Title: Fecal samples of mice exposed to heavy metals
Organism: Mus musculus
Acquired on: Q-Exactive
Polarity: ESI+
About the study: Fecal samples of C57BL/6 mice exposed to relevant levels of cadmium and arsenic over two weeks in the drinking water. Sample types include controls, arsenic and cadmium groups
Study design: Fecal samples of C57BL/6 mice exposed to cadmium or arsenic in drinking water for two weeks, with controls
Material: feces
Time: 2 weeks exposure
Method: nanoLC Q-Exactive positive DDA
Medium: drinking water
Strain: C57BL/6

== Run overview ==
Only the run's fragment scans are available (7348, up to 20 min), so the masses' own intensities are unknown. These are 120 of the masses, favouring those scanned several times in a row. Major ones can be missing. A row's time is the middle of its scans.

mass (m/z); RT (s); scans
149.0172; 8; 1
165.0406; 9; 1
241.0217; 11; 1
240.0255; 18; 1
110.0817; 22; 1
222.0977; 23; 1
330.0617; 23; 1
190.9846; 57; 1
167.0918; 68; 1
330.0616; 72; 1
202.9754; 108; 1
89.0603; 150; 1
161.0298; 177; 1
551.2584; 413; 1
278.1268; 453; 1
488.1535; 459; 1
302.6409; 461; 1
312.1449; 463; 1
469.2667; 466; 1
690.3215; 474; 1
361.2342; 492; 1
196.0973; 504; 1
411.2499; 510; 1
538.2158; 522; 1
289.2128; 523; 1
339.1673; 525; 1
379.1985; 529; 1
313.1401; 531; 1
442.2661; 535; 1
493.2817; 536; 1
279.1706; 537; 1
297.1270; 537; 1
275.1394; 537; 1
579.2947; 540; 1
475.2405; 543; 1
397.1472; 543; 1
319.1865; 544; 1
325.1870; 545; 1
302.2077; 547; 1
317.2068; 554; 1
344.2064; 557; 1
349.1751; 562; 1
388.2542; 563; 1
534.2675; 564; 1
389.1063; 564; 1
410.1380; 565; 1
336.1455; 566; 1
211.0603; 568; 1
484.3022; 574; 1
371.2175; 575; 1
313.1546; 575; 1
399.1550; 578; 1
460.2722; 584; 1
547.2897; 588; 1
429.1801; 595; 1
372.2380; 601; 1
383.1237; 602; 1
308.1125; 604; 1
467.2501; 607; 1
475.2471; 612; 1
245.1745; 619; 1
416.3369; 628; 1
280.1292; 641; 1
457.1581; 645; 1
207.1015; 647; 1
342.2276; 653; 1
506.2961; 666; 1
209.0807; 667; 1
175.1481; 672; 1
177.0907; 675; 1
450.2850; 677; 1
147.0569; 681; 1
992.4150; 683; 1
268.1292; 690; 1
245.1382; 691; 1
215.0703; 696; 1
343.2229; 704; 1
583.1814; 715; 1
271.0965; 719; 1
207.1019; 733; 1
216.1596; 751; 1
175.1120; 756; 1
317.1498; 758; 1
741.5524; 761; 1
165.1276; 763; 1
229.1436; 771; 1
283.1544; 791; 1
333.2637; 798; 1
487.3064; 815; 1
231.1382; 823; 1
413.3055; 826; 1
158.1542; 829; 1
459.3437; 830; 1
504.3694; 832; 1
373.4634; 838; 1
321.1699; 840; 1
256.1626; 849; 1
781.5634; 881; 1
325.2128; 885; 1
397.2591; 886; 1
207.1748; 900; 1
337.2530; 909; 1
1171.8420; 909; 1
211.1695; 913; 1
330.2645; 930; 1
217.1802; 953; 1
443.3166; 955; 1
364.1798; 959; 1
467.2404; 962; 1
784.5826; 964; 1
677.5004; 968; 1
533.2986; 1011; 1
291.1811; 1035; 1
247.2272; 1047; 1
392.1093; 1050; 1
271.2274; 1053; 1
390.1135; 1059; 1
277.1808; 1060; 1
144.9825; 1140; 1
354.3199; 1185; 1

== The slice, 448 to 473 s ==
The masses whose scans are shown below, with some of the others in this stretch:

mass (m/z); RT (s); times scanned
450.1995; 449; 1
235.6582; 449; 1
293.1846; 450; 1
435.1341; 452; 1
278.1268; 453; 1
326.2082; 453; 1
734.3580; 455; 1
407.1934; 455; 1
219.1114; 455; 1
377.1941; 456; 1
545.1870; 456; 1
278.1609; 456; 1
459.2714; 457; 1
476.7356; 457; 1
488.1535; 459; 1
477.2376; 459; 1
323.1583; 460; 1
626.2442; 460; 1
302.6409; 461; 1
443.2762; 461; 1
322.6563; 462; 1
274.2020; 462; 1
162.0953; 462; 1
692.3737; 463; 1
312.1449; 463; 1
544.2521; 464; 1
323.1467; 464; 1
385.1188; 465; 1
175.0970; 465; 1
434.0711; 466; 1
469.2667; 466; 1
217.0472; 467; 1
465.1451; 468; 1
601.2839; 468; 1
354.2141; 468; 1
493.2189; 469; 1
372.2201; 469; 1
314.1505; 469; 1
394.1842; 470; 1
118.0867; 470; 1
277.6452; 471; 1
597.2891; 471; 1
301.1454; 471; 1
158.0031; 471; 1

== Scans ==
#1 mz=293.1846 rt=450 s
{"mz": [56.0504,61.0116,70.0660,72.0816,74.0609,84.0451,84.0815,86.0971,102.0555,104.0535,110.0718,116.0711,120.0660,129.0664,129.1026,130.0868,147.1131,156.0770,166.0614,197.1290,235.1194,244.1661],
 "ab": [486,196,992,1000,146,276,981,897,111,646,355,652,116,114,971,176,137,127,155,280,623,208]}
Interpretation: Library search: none. No confident formula. Low-mass fragments fit 147.1131 C6H15N2O2+, 129.0664 C5H9N2O2+, 120.0660 C4H10NO3+, 116.0711 C5H10NO2+, 102.0555 C4H8NO2+, 86.0971 C5H12N+, 84.0815 C5H10N+, 84.0451 C4H6NO+, 74.0609 C3H8NO+, 72.0816 C4H10N+, 70.0660 C4H8N+, 56.0504 C3H6N+.

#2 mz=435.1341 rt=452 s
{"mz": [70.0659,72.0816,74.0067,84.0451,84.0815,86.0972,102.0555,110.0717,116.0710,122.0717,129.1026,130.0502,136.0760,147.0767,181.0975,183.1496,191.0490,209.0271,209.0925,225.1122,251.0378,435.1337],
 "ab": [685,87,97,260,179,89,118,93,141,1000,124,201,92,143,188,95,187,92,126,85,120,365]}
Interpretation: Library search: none. Tentative formulas, best first: C19H23N4O6S+ 0.26. Low-mass fragments fit 147.0767 C5H11N2O3+, 130.0502 C5H8NO3+, 122.0717 C6H8N3+, 116.0710 C5H10NO2+, 102.0555 C4H8NO2+, 86.0972 C5H12N+, 84.0815 C5H10N+, 84.0451 C4H6NO+, 72.0816 C4H10N+, 70.0659 C4H8N+.

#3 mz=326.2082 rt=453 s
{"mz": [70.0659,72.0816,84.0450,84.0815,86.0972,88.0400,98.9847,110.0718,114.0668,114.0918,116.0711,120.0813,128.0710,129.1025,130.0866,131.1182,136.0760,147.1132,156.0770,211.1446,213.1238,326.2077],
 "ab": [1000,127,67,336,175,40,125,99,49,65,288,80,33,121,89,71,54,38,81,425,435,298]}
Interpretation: Ion C16H28N3O4+, likely [M+H]+ of C16H27N3O4; structure open. Class: Polypeptides.
Ranked candidates for C16H27N3O4 [M+H]+: Ile-Pro-Pro, CCC(C)C(N)C(=O)N1CCCC1C(=O)N1CCCC1C(=O)O, p=0.54; Leu-Pro-Pro, CC(C)CC(N)C(=O)N1CCCC1C(=O)N1CCCC1C(=O)O, p=0.13; other, p=0.33
Peak formulas, by exact mass: 326.2077 = C16H28N3O4+ precursor; 213.1238 = C10H17N2O3+ loss of C6H11NO; 211.1446 = C11H19N2O2+ loss of C5H9NO2; 156.0770 = C6H10N3O2+ loss of C10H18O2; 136.0760 = C8H10NO+ loss of C8H18N2O3; 131.1182 = C6H15N2O+ loss of C10H13NO3; 130.0866 = C6H12NO2+ loss of C10H16N2O2; 129.1025 = C6H13N2O+ loss of C10H15NO3; 120.0813 = C8H10N+; 116.0711 = C5H10NO2+; 114.0918 = C6H12NO+; 114.0668 = C4H8N3O+; 110.0718 = C5H8N3+; 88.0400 = C3H6NO2+; 86.0972 = C5H12N+; 84.0815 = C5H10N+; 84.0450 = C4H6NO+; 72.0816 = C4H10N+; 70.0659 = C4H8N+

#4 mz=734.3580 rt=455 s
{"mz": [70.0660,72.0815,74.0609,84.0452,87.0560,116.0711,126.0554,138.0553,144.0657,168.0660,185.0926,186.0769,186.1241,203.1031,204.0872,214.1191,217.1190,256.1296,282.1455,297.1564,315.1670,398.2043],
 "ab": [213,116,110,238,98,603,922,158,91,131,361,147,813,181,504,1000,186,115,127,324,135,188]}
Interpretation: Ion C30H52N7O14+, likely [M+H]+ of C30H51N7O14; structure open.
Peak formulas, by exact mass: 282.1455 = C13H20N3O4+; 256.1296 = C11H18N3O4+; 217.1190 = C9H17N2O4+; 214.1191 = C9H16N3O3+; 204.0872 = C8H14NO5+; 203.1031 = C8H15N2O4+; 186.1241 = C8H16N3O2+; 186.0769 = C8H12NO4+; 185.0926 = C8H13N2O3+; 168.0660 = C8H10NO3+; 144.0657 = C6H10NO3+; 138.0553 = C7H8NO2+; 126.0554 = C6H8NO2+; 116.0711 = C5H10NO2+; 87.0560 = C3H7N2O+; 84.0452 = C4H6NO+; 74.0609 = C3H8NO+; 72.0815 = C4H10N+; 70.0660 = C4H8N+

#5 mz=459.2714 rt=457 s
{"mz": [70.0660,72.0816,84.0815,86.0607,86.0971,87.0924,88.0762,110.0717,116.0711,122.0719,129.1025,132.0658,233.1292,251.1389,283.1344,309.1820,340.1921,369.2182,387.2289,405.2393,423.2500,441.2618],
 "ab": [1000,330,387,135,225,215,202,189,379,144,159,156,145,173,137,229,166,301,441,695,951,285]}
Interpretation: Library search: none. Tentative formulas, best first: C22H39N2O8+ 0.65; C23H35N6O4+ 0.13. Top candidate: [M+H]+ of C22H38N2O8. Under C22H39N2O8+: fragment formulas: 441.2618 C22H37N2O7+, 423.2500 C22H35N2O6+, 405.2393 C22H33N2O5+, 387.2289 C22H31N2O4+, 369.2182 C22H29N2O3+, 340.1921 C21H26NO3+, 309.1820 C16H25N2O4+, 251.1389 C13H19N2O3+, 233.1292 C13H17N2O2+, 132.0658 C5H10NO3+, 129.1025 C6H13N2O+, 116.0711 C5H10NO2+, 88.0762 C4H10NO+, 87.0924 C4H11N2+, 86.0971 C5H12N+, 86.0607 C4H8NO+, 84.0815 C5H10N+, 72.0816 C4H10N+, 70.0660 C4H8N+. Precursor loses H2O to 441.2618, 2 H2O to 423.2500, 3 H2O to 405.2393.

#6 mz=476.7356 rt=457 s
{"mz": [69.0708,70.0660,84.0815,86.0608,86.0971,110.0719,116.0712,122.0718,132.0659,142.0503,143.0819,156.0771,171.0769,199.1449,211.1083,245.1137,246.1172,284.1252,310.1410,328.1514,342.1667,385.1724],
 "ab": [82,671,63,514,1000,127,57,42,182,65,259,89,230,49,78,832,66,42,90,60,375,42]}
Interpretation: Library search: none. No confident formula. Low-mass fragments fit 171.0769 C7H11N2O3+, 156.0771 C6H10N3O2+, 143.0819 C6H11N2O2+, 142.0503 C6H8NO3+, 132.0659 C5H10NO3+, 116.0712 C5H10NO2+, 86.0971 C5H12N+, 86.0608 C4H8NO+, 84.0815 C5H10N+, 70.0660 C4H8N+, 69.0708 C5H9+.

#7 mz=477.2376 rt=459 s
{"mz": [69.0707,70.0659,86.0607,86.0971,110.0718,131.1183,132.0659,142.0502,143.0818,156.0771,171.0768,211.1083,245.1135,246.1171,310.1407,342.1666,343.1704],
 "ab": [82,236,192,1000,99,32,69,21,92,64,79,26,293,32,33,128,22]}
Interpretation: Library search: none. No confident formula. Low-mass fragments fit 171.0768 C7H11N2O3+, 156.0771 C6H10N3O2+, 143.0818 C6H11N2O2+, 132.0659 C5H10NO3+, 86.0971 C5H12N+, 86.0607 C4H8NO+, 70.0659 C4H8N+, 69.0707 C5H9+.

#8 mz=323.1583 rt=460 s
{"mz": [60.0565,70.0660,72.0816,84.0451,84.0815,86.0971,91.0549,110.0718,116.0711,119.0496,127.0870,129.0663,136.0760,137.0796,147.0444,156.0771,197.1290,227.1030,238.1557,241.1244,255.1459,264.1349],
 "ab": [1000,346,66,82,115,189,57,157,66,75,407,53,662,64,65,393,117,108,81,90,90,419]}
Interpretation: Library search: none. No confident formula. Low-mass fragments fit 156.0771 C6H10N3O2+, 129.0663 C5H9N2O2+, 116.0711 C5H10NO2+, 91.0549 C7H7+, 86.0971 C5H12N+, 84.0815 C5H10N+, 84.0451 C4H6NO+, 72.0816 C4H10N+, 70.0660 C4H8N+.

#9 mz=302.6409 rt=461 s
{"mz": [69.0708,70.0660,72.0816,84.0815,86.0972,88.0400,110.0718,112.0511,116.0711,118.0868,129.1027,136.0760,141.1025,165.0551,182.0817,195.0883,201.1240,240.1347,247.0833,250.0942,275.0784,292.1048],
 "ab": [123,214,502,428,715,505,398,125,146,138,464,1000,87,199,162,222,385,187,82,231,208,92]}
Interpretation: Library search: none. No confident formula. Low-mass fragments fit 88.0400 C3H6NO2+, 86.0972 C5H12N+, 84.0815 C5H10N+, 72.0816 C4H10N+, 70.0660 C4H8N+, 69.0708 C5H9+.

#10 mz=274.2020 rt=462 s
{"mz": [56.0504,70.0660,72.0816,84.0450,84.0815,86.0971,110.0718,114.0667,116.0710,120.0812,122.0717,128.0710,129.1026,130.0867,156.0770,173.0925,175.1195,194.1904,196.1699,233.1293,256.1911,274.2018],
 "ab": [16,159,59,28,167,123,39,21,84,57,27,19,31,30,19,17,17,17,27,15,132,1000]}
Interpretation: Ion C14H28NO4+, likely [M+H]+ of C14H27NO4; structure open.
Ranked candidates for C14H27NO4 [M+H]+: 2-(nonylamino)pentanedioic acid, CCCCCCCCCNC(CCC(=O)O)C(=O)O, p=0.11; other, p=0.89
Peak formulas, by exact mass: 274.2018 = C14H28NO4+ precursor; 256.1911 = C14H26NO3+ loss of H2O; 196.1699 = C12H22NO+ loss of C2H6O3; 194.1904 = C13H24N+ loss of CH4O4; 130.0867 = C6H12NO2+ loss of C8H16O2; 128.0710 = C6H10NO2+ loss of C8H18O2; 120.0812 = C8H10N+; 116.0710 = C5H10NO2+ loss of C9H18O2; 86.0971 = C5H12N+ loss of C9H16O4; 84.0815 = C5H10N+ loss of C9H18O4; 84.0450 = C4H6NO+ loss of C10H22O3; 72.0816 = C4H10N+; 70.0660 = C4H8N+; 56.0504 = C3H6N+

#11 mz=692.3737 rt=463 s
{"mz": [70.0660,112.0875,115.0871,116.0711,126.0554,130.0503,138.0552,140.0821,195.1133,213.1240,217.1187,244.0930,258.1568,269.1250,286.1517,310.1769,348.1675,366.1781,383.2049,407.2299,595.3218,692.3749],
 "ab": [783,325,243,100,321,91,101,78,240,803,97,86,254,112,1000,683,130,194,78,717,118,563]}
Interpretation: Ion C31H50N9O9+, likely [M+H]+ of C31H49N9O9; structure open.
Peak formulas, by exact mass: 692.3749 = C31H50N9O9+ precursor; 595.3218 = C26H43N8O8+ loss of C5H7NO; 310.1769 = C15H24N3O4+; 258.1568 = C10H20N5O3+; 244.0930 = C9H14N3O5+; 217.1187 = C9H17N2O4+; 213.1240 = C10H17N2O3+; 195.1133 = C10H15N2O2+; 140.0821 = C6H10N3O+; 138.0552 = C7H8NO2+; 130.0503 = C5H8NO3+; 126.0554 = C6H8NO2+; 116.0711 = C5H10NO2+; 115.0871 = C5H11N2O+; 112.0875 = C5H10N3+; 70.0660 = C4H8N+

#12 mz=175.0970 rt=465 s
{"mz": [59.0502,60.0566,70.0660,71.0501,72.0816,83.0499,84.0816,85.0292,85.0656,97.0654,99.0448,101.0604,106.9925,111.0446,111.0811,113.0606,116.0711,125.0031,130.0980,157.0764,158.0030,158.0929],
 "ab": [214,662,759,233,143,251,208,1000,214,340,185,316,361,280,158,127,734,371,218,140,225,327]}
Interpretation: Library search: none. No confident formula. Precursor loses CH2O2 + H2O to 111.0811. Low-mass fragments fit 158.0929 C6H12N3O2+, 116.0711 C5H10NO2+, 113.0606 C6H9O2+, 111.0811 C7H11O+, 101.0604 C5H9O2+, 99.0448 C5H7O2+, 97.0654 C6H9O+, 85.0656 C5H9O+, 85.0292 C4H5O2+, 84.0816 C5H10N+, 83.0499 C5H7O+, 72.0816 C4H10N+, 71.0501 C4H7O+, 70.0660 C4H8N+, 59.0502 C3H7O+.

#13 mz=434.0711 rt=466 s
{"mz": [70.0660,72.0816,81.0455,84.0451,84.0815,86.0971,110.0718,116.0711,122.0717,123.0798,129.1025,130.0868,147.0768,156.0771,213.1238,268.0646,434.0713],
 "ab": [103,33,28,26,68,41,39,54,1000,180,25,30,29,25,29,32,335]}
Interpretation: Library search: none. Tentative formulas, best first: C13H17N5O10P+ 0.57. Top candidate: [M+H]+ of C13H16N5O10P. Under C13H17N5O10P+: fragments: 122.0717 C6H8N3+, 116.0711 C5H10NO2+, 86.0971 C5H12N+, 84.0815 C5H10N+, 70.0660 C4H8N+.

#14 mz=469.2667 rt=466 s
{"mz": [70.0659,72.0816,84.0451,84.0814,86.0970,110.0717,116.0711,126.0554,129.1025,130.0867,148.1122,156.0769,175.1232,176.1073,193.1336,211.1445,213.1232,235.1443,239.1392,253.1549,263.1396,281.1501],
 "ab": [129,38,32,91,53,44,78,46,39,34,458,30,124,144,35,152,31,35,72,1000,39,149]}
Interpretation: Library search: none. Tentative formulas, best first: C22H37N4O7+ 0.10. Low-mass fragments fit 148.1122 C10H14N+, 116.0711 C5H10NO2+, 86.0970 C5H12N+, 84.0814 C5H10N+, 70.0659 C4H8N+.

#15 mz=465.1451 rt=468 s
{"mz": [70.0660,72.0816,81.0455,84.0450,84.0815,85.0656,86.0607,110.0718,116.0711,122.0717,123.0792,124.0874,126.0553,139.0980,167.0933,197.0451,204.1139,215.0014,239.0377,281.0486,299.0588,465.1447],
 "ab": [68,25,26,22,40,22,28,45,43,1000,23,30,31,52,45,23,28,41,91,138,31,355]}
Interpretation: Tentative composition C23H22ClN6O3+.
Ranked candidates for C23H21ClN6O3 [M+H]+: Loprazolam, CN1CCN(C=C2N=C3CN=C(c4ccccc4Cl)c4cc([N+](=O)[O-])ccc4N3C2=O)CC1, p=0.47; other, p=0.53
Peak formulas, by exact mass: 465.1447 = C23H22ClN6O3+ precursor; 281.0486 = C16H10ClN2O+ loss of C7H12N4O2; 167.0933 = C7H11N4O+; 139.0980 = C6H11N4+; 122.0717 = C6H8N3+; 116.0711 = C5H10NO2+; 110.0718 = C5H8N3+; 84.0815 = C5H10N+; 70.0660 = C4H8N+

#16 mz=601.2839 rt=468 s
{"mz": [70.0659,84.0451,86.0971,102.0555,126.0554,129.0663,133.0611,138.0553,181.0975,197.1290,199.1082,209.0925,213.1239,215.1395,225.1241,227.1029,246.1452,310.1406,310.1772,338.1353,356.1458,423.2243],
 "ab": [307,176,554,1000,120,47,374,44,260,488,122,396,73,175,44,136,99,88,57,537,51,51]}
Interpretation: Tentative composition C25H41N6O11+.
Peak formulas, by exact mass: 356.1458 = C15H22N3O7+; 338.1353 = C15H20N3O6+; 310.1772 = C15H24N3O4+; 310.1406 = C14H20N3O5+; 246.1452 = C10H20N3O4+; 227.1029 = C10H15N2O4+; 225.1241 = C11H17N2O3+; 215.1395 = C10H19N2O3+; 213.1239 = C10H17N2O3+; 209.0925 = C10H13N2O3+; 199.1082 = C9H15N2O3+; 197.1290 = C10H17N2O2+; 181.0975 = C9H13N2O2+; 138.0553 = C7H8NO2+; 133.0611 = C4H9N2O3+; 129.0663 = C5H9N2O2+; 126.0554 = C6H8NO2+; 102.0555 = C4H8NO2+; 86.0971 = C5H12N+; 84.0451 = C4H6NO+; 70.0659 = C4H8N+

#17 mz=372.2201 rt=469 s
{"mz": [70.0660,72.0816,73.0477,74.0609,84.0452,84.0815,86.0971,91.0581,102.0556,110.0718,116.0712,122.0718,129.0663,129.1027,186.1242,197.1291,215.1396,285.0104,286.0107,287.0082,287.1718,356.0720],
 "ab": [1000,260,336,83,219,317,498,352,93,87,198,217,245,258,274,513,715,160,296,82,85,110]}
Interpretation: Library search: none. No confident formula. Low-mass fragments fit 129.0663 C5H9N2O2+, 116.0712 C5H10NO2+, 102.0556 C4H8NO2+, 86.0971 C5H12N+, 84.0815 C5H10N+, 84.0452 C4H6NO+, 74.0609 C3H8NO+, 72.0816 C4H10N+, 70.0660 C4H8N+.

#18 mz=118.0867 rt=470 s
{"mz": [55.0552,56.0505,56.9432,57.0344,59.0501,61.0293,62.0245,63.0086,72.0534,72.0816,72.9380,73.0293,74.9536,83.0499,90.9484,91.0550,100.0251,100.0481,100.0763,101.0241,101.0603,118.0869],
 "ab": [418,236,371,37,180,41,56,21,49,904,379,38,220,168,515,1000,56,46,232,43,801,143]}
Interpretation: Composition C5H12NO2+; not identified further.
Peak formulas, by exact mass: 118.0869 = C5H12NO2+ precursor; 101.0603 = C5H9O2+ loss of NH3; 100.0763 = C5H10NO+ loss of H2O; 83.0499 = C5H7O+ loss of H2O + NH3; 72.0816 = C4H10N+ loss of CH2O2; 62.0245 = CH4NO2+ loss of C4H8; 61.0293 = C2H5O2+ loss of C3H7N; 59.0501 = C3H7O+ loss of C2H5NO; 56.0505 = C3H6N+ loss of C2H6O2; 55.0552 = C4H7+ loss of CH5NO2

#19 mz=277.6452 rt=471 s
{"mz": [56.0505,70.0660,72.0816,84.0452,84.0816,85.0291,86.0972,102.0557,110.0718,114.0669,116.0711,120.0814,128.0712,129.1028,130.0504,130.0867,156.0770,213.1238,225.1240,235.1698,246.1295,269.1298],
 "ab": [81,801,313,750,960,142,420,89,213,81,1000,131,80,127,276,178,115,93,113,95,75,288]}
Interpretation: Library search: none. No confident formula. Low-mass fragments fit 72.0816 C4H10N+, 70.0660 C4H8N+, 56.0505 C3H6N+.

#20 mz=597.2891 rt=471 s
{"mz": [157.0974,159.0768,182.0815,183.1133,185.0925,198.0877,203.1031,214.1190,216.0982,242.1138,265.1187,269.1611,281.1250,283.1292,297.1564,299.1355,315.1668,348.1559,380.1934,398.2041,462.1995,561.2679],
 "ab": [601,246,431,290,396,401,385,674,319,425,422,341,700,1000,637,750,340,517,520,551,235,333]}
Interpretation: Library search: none. No confident formula. Precursor loses 2 H2O to 561.2679. Low-mass fragments fit 159.0768 C6H11N2O3+.

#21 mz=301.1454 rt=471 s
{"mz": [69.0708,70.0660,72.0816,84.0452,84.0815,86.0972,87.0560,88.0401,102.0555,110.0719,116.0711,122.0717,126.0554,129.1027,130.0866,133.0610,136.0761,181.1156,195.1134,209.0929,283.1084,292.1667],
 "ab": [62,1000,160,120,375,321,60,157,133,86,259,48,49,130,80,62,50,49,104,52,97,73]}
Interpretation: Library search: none. No confident formula. Low-mass fragments fit 88.0401 C3H6NO2+, 87.0560 C3H7N2O+, 86.0972 C5H12N+, 84.0815 C5H10N+, 84.0452 C4H6NO+, 72.0816 C4H10N+, 70.0660 C4H8N+, 69.0708 C5H9+.

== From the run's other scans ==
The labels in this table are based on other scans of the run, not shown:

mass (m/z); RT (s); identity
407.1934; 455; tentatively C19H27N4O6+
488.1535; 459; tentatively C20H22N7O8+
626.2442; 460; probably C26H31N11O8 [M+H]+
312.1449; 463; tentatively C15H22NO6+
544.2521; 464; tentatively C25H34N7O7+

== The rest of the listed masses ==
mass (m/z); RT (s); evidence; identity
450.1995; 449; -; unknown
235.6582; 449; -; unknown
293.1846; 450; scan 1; unknown
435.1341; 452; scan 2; unknown
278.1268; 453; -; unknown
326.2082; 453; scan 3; probably C16H27N3O4 [M+H]+
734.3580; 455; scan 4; probably C30H51N7O14 [M+H]+
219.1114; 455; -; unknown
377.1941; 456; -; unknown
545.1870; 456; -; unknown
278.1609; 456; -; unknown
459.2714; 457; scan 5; unknown
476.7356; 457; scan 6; unknown
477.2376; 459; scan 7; unknown
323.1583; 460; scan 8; unknown
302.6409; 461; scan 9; unknown
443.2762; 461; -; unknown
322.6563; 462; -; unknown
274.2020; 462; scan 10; probably C14H27NO4 [M+H]+
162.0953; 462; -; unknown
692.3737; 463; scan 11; probably C31H49N9O9 [M+H]+
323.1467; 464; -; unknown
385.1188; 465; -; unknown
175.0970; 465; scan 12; unknown
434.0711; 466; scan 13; unknown
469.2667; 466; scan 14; unknown
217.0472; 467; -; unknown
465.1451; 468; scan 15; tentatively C23H22ClN6O3+
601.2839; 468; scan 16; tentatively C25H41N6O11+
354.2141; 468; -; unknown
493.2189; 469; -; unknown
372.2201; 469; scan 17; unknown
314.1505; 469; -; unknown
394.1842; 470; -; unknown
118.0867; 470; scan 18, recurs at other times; C5H12NO2+ (perhaps background, or a peak's tail)
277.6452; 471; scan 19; unknown
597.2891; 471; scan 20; unknown
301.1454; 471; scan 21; unknown
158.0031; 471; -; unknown